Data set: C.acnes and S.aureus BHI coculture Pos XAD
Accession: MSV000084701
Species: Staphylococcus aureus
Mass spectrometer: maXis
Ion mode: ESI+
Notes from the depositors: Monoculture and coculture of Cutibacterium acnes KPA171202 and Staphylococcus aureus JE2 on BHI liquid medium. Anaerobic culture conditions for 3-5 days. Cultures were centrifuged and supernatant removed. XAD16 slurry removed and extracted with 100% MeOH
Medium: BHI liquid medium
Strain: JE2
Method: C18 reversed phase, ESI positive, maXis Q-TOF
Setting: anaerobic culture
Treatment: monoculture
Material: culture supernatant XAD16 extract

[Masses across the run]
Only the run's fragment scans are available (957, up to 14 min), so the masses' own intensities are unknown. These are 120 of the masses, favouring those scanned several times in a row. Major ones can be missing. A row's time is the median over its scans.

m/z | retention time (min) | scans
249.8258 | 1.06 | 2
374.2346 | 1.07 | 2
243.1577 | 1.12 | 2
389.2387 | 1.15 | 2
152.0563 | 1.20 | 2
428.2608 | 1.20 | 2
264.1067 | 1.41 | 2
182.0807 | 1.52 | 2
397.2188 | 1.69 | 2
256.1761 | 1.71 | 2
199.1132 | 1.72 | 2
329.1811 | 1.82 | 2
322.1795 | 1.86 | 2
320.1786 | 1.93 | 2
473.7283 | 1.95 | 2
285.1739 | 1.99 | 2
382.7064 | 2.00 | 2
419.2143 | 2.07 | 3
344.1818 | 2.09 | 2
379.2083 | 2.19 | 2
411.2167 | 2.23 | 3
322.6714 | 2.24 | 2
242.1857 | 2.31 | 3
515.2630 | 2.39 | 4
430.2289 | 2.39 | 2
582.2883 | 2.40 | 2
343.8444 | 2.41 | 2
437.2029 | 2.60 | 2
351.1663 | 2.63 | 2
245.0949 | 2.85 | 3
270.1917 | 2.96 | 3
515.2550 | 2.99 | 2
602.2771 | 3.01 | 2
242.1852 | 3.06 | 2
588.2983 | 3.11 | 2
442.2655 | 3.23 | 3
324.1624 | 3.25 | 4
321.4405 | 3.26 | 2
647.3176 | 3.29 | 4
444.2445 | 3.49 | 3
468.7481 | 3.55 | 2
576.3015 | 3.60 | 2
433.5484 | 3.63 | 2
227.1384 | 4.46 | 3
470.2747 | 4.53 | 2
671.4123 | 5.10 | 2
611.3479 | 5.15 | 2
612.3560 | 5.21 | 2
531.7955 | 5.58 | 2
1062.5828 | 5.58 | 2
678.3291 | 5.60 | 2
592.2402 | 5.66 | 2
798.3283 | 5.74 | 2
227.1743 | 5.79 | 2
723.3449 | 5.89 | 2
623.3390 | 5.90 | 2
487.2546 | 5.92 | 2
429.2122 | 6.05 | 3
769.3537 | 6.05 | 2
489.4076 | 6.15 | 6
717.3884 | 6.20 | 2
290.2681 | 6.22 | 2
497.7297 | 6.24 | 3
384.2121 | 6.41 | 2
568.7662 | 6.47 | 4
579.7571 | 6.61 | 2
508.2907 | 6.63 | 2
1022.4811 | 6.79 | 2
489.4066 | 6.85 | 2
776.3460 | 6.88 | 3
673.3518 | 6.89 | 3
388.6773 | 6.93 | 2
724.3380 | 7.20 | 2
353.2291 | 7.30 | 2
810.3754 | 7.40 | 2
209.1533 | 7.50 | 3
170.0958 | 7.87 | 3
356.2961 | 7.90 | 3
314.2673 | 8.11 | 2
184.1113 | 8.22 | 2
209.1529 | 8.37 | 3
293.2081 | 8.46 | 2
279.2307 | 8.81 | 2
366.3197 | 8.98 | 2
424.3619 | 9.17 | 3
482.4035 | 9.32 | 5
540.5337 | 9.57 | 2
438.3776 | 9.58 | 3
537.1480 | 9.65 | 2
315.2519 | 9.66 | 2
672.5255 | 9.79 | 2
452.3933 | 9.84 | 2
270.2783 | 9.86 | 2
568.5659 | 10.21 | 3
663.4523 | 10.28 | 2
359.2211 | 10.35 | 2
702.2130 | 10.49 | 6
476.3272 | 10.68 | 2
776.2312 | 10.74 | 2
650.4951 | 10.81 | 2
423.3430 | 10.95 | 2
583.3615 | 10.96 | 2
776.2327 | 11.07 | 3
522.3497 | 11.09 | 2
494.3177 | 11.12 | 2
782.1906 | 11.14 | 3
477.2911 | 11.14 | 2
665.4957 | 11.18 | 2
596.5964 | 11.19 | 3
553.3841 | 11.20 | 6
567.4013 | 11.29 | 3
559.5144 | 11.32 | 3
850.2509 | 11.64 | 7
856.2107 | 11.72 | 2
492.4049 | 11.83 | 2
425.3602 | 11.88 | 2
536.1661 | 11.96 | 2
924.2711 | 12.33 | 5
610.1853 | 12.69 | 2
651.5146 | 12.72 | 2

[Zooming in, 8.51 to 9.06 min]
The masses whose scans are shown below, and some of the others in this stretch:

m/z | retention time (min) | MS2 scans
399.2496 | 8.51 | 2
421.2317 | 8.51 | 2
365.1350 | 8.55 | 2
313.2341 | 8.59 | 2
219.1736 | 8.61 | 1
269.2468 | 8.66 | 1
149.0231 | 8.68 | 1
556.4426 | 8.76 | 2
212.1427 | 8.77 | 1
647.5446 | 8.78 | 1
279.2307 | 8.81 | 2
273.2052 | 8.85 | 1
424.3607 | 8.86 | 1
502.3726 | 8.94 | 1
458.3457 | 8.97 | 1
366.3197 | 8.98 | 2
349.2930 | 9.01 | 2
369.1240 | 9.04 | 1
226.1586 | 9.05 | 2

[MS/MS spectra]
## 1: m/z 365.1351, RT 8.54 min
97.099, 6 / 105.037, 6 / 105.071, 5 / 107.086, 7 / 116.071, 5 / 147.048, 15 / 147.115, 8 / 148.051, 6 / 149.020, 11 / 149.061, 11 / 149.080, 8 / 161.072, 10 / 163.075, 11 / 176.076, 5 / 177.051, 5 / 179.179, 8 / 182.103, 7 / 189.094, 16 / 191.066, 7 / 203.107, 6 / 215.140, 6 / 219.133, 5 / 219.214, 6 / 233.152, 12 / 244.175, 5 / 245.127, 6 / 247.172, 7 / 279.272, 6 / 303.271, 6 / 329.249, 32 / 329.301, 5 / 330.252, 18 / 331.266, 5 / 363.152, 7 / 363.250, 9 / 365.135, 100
Assigned product ions: 163.075 C10H11O2+, 149.080 C6H13O4+, 149.020 C6H6NaO3+, 147.115 C11H15+. Ion formula probably C20H22NaO5+.

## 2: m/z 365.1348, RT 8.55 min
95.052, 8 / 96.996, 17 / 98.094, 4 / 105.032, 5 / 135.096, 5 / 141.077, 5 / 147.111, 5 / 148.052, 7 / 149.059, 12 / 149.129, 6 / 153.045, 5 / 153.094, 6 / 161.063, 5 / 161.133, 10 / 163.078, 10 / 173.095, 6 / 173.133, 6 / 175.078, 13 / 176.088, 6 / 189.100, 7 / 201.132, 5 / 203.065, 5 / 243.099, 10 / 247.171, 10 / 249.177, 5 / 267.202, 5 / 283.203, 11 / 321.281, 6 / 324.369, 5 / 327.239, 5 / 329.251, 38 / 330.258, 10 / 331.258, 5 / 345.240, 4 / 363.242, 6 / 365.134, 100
Small ions: 173.133 C13H17+, 161.133 C12H17+. Formula: undetermined. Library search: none.

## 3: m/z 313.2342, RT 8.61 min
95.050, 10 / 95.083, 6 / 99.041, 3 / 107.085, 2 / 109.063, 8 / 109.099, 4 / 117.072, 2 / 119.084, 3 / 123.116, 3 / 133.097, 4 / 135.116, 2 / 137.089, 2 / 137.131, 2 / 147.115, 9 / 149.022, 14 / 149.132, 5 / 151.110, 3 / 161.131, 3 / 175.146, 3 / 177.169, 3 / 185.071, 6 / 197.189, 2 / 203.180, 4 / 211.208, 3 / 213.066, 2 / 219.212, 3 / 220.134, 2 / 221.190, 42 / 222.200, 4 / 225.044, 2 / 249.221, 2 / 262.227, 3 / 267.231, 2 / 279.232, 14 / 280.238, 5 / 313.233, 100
Small ions: 107.085 C8H11+, 95.050 C6H7O+. Formula: undetermined. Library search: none.

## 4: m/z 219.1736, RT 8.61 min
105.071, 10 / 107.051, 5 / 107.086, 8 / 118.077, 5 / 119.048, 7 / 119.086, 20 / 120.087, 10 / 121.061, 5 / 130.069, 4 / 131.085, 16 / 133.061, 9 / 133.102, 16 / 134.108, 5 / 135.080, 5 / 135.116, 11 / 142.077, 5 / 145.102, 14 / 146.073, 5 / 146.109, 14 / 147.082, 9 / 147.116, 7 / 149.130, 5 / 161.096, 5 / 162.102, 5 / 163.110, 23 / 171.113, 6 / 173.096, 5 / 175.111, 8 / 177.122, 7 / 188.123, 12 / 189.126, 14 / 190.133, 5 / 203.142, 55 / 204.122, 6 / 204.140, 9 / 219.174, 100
Assigned product ions: 203.142 C14H19O+, 163.110 C11H15O+, 119.086 C9H11+. Composition C15H23O+; not identified further. Estimated probability 1.00.

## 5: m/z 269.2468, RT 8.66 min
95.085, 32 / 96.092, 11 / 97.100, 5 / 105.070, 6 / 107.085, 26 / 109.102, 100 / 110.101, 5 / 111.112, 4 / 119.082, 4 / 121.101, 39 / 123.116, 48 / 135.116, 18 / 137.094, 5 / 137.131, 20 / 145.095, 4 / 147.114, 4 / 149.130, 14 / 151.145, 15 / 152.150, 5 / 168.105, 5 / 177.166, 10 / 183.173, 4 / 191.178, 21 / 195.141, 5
Peaks explained: 123.116 C9H15+, 121.101 C9H13+, 107.085 C8H11+, 95.085 C7H11+. Composition C17H33O2+; not identified further. Estimated probability 0.99.

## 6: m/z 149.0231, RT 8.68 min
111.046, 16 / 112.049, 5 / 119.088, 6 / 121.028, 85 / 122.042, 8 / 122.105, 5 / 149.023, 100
Composition C8H5O3+; not identified further. Estimated probability 0.97.

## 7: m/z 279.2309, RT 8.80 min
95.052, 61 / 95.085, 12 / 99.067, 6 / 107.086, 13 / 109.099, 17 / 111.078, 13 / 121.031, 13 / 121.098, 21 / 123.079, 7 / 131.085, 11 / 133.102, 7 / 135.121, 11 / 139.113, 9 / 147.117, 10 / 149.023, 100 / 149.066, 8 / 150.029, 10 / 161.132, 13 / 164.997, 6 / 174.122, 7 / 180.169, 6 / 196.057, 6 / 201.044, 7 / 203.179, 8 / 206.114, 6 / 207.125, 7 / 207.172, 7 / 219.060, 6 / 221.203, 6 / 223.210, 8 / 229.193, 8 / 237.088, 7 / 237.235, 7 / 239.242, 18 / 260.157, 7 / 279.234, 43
Fragment formulas: 203.179 C15H23+, 161.132 C12H17+, 147.117 C11H15+, 131.085 C10H11+, 107.086 C8H11+, 95.085 C7H11+. Ion formula probably C18H31O2+. Much of the strong signal is not assigned to this ion.

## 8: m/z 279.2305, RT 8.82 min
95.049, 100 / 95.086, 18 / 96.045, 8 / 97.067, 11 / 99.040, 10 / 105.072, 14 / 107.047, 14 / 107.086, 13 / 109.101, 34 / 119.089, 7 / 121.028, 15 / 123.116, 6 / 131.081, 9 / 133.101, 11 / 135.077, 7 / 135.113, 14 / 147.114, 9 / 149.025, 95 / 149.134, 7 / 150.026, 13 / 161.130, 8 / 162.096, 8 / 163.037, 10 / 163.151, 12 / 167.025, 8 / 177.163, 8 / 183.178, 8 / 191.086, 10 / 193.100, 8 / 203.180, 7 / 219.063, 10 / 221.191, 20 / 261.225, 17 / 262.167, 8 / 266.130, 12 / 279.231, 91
Fragment formulas: 221.191 C15H25O+, 109.101 C8H13+, 95.086 C7H11+, 95.049 C6H7O+. Composition C18H31O2+; not identified further.

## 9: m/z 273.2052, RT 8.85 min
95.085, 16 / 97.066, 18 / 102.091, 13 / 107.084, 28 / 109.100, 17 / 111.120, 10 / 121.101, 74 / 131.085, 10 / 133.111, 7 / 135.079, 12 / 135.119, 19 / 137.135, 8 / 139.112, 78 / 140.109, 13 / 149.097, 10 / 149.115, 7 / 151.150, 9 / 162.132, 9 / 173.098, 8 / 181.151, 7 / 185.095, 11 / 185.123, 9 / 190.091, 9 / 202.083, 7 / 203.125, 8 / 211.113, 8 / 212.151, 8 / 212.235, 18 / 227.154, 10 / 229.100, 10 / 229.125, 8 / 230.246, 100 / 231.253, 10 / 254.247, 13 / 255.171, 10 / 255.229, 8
Fragment formulas: 139.112 C9H15O+, 121.101 C9H13+, 109.100 C8H13+, 95.085 C7H11+. Ion formula probably C15H29O4+.

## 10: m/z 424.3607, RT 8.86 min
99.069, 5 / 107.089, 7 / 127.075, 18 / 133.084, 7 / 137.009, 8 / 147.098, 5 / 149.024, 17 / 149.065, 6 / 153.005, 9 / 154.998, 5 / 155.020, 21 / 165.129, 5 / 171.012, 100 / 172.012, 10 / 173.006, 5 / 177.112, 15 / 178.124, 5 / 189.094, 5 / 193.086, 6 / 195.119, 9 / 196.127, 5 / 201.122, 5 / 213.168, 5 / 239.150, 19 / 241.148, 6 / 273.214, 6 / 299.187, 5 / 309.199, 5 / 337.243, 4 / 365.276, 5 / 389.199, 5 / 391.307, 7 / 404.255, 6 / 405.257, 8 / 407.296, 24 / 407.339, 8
Ion formula probably C22H50NO6+. Much of the strong signal is not assigned to this ion.

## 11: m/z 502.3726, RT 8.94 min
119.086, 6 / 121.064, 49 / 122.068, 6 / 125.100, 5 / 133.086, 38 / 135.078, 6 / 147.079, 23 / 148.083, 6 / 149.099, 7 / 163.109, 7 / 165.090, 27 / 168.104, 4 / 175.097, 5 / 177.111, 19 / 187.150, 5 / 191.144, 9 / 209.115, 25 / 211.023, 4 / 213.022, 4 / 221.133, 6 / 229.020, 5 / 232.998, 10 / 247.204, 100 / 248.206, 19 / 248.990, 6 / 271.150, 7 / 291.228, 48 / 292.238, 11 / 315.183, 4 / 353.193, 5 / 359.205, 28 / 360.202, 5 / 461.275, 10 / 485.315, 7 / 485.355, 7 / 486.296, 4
Peaks explained: 359.205 C18H31O7+, 247.204 C17H27O+, 121.064 C8H9O+. Ion C27H52NO7+, likely [M+NH4]+ of C27H48O7; structure open. Estimated probability 0.94.
Possible structures for C27H48O7 [M+NH4]+ (probability): CCCCCCC(C)(C)c1ccc(OCCOCCOCCOCCOCCOCCO)cc1 0.24 | CCCCCCCCCc1ccc(OCCOCCOCCOCCOCCOCCO)cc1 0.22 | CCCCCCCCCc1ccccc1OCCOCCOCCOCCOCCOCCO 0.04 | other 0.50

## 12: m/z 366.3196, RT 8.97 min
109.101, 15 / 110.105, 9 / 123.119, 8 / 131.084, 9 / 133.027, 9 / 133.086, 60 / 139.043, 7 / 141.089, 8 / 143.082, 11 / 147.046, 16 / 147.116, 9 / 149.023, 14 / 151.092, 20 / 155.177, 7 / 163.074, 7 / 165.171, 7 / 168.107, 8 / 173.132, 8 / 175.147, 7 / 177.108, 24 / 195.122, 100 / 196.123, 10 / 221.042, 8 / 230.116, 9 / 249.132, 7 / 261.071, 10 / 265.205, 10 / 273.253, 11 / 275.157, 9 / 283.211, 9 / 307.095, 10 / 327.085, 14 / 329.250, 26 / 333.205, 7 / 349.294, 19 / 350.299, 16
Neutral losses: NH3 to 349.294. Fragment formulas: 349.294 C19H41O5+, 195.122 C8H19O5+, 173.132 C13H17+, 147.116 C11H15+, 131.084 C10H11+, 109.101 C8H13+. Ion C19H44NO5+, likely [M+NH4]+ of C19H40O5; structure open. Estimated probability 0.75.
Possible structures for C19H40O5 [M+NH4]+ (probability): 2-[2-[2-(2-undecoxyethoxy)ethoxy]ethoxy]ethanol, CCCCCCCCCCCOCCOCCOCCOCCO 0.38 | other 0.62

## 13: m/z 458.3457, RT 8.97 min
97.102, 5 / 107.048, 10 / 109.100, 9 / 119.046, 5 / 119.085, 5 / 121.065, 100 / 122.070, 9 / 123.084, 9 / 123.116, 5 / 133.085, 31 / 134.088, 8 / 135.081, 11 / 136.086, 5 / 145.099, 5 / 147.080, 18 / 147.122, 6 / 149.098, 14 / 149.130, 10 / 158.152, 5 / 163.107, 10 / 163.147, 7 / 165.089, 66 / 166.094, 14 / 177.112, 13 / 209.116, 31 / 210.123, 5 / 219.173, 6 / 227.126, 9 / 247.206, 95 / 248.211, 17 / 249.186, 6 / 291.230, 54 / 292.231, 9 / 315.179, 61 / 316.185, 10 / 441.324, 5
Fragment formulas: 315.179 C16H27O6+, 247.206 C17H27O+, 209.116 C12H17O3+, 165.089 C10H13O2+, 147.080 C10H11O+, 121.065 C8H9O+. Tentatively CCCCCCC(C)(C)c1ccc(OCCOCCOCCOCCOCCO)cc1 or a related isomer (C25H44O6, [M+NH4]+). Estimated probability 0.52. Likely class: Benzene and substituted derivatives.
Possible structures for C25H44O6 [M+NH4]+ (probability): CCCCCCC(C)(C)c1ccc(OCCOCCOCCOCCOCCO)cc1 0.43 | CCCCCCCCCc1ccc(OCCOCCOCCOCCOCCO)cc1 0.11 | CCCCCC(C)(CC)c1ccc(OCCOCCOCCOCCOCCO)cc1 0.04 | CCC(C)CCC(CC)c1ccc(OCCOCCOCCOCCOCCO)cc1 0.04 | other 0.38

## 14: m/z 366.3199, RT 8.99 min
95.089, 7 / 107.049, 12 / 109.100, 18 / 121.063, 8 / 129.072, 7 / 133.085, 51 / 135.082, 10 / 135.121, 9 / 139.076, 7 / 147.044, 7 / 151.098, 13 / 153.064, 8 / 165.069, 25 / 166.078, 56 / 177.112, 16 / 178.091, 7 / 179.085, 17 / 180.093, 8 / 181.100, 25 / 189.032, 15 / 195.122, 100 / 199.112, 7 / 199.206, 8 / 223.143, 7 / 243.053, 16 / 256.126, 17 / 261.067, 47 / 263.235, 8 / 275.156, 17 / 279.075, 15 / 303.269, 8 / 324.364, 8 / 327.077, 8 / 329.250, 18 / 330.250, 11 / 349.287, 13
Ion formula probably C19H44NO5+. A better scan would help confirm this.

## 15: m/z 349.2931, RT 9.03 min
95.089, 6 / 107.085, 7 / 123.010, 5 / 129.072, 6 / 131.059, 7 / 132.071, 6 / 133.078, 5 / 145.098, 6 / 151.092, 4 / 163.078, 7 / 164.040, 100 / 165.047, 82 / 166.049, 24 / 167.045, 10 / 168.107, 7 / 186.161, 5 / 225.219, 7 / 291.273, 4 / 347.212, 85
Comes out with scan 12, and the two masses fit one molecule, C19H40O5, as [M+NH4]+ there and [M+H]+ here. The ion is then C19H41O5+.

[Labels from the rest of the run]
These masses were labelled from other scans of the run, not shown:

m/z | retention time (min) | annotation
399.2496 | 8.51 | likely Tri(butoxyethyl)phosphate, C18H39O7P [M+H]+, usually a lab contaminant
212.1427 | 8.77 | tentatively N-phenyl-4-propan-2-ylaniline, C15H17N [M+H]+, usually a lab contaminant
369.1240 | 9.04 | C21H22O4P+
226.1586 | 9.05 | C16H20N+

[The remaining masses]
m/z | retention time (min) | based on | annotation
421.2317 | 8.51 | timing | probably [M+Na]+ of the molecule that gives 399.2496 (likely Tri(butoxyethyl)phosphate), usually a lab contaminant
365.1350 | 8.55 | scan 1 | tentatively C20H22NaO5+
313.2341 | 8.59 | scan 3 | unassigned
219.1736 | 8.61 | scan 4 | C15H23O+
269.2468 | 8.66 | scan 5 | C17H33O2+
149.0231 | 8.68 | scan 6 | C8H5O3+
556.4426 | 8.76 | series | probably an ethoxylated polymer, one of a series 44.026 Da apart in neutral mass
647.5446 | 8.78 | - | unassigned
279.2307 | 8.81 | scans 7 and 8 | tentatively C18H31O2+ (the spectrum may be mixed)
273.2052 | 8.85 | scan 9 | tentatively C15H29O4+
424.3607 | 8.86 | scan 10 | tentatively C22H50NO6+ (the spectrum may be mixed), in a PEG-type series, so probably a contaminant
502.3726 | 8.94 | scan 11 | probably C27H48O7 [M+NH4]+
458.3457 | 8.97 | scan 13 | tentatively CCCCCCC(C)(C)c1ccc(OCCOCCOCCOCCOCCO)cc1 or an isomer, C25H44O6 [M+NH4]+, usually a lab contaminant
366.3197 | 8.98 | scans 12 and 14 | probably C19H40O5 [M+NH4]+
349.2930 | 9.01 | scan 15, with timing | probably [M+H]+ of the molecule that gives 366.3197 (C19H40O5)

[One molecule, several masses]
- At 8.51 min, 2 masses probably come from one molecule, likely Tri(butoxyethyl)phosphate (C18H39O7P), usually a lab contaminant: 399.2496 [M+H]+ and 421.2317 [M+Na]+.
- At 8.98 min, 2 masses probably come from one molecule, C19H40O5: 366.3197 [M+NH4]+ and 349.2930 [M+H]+.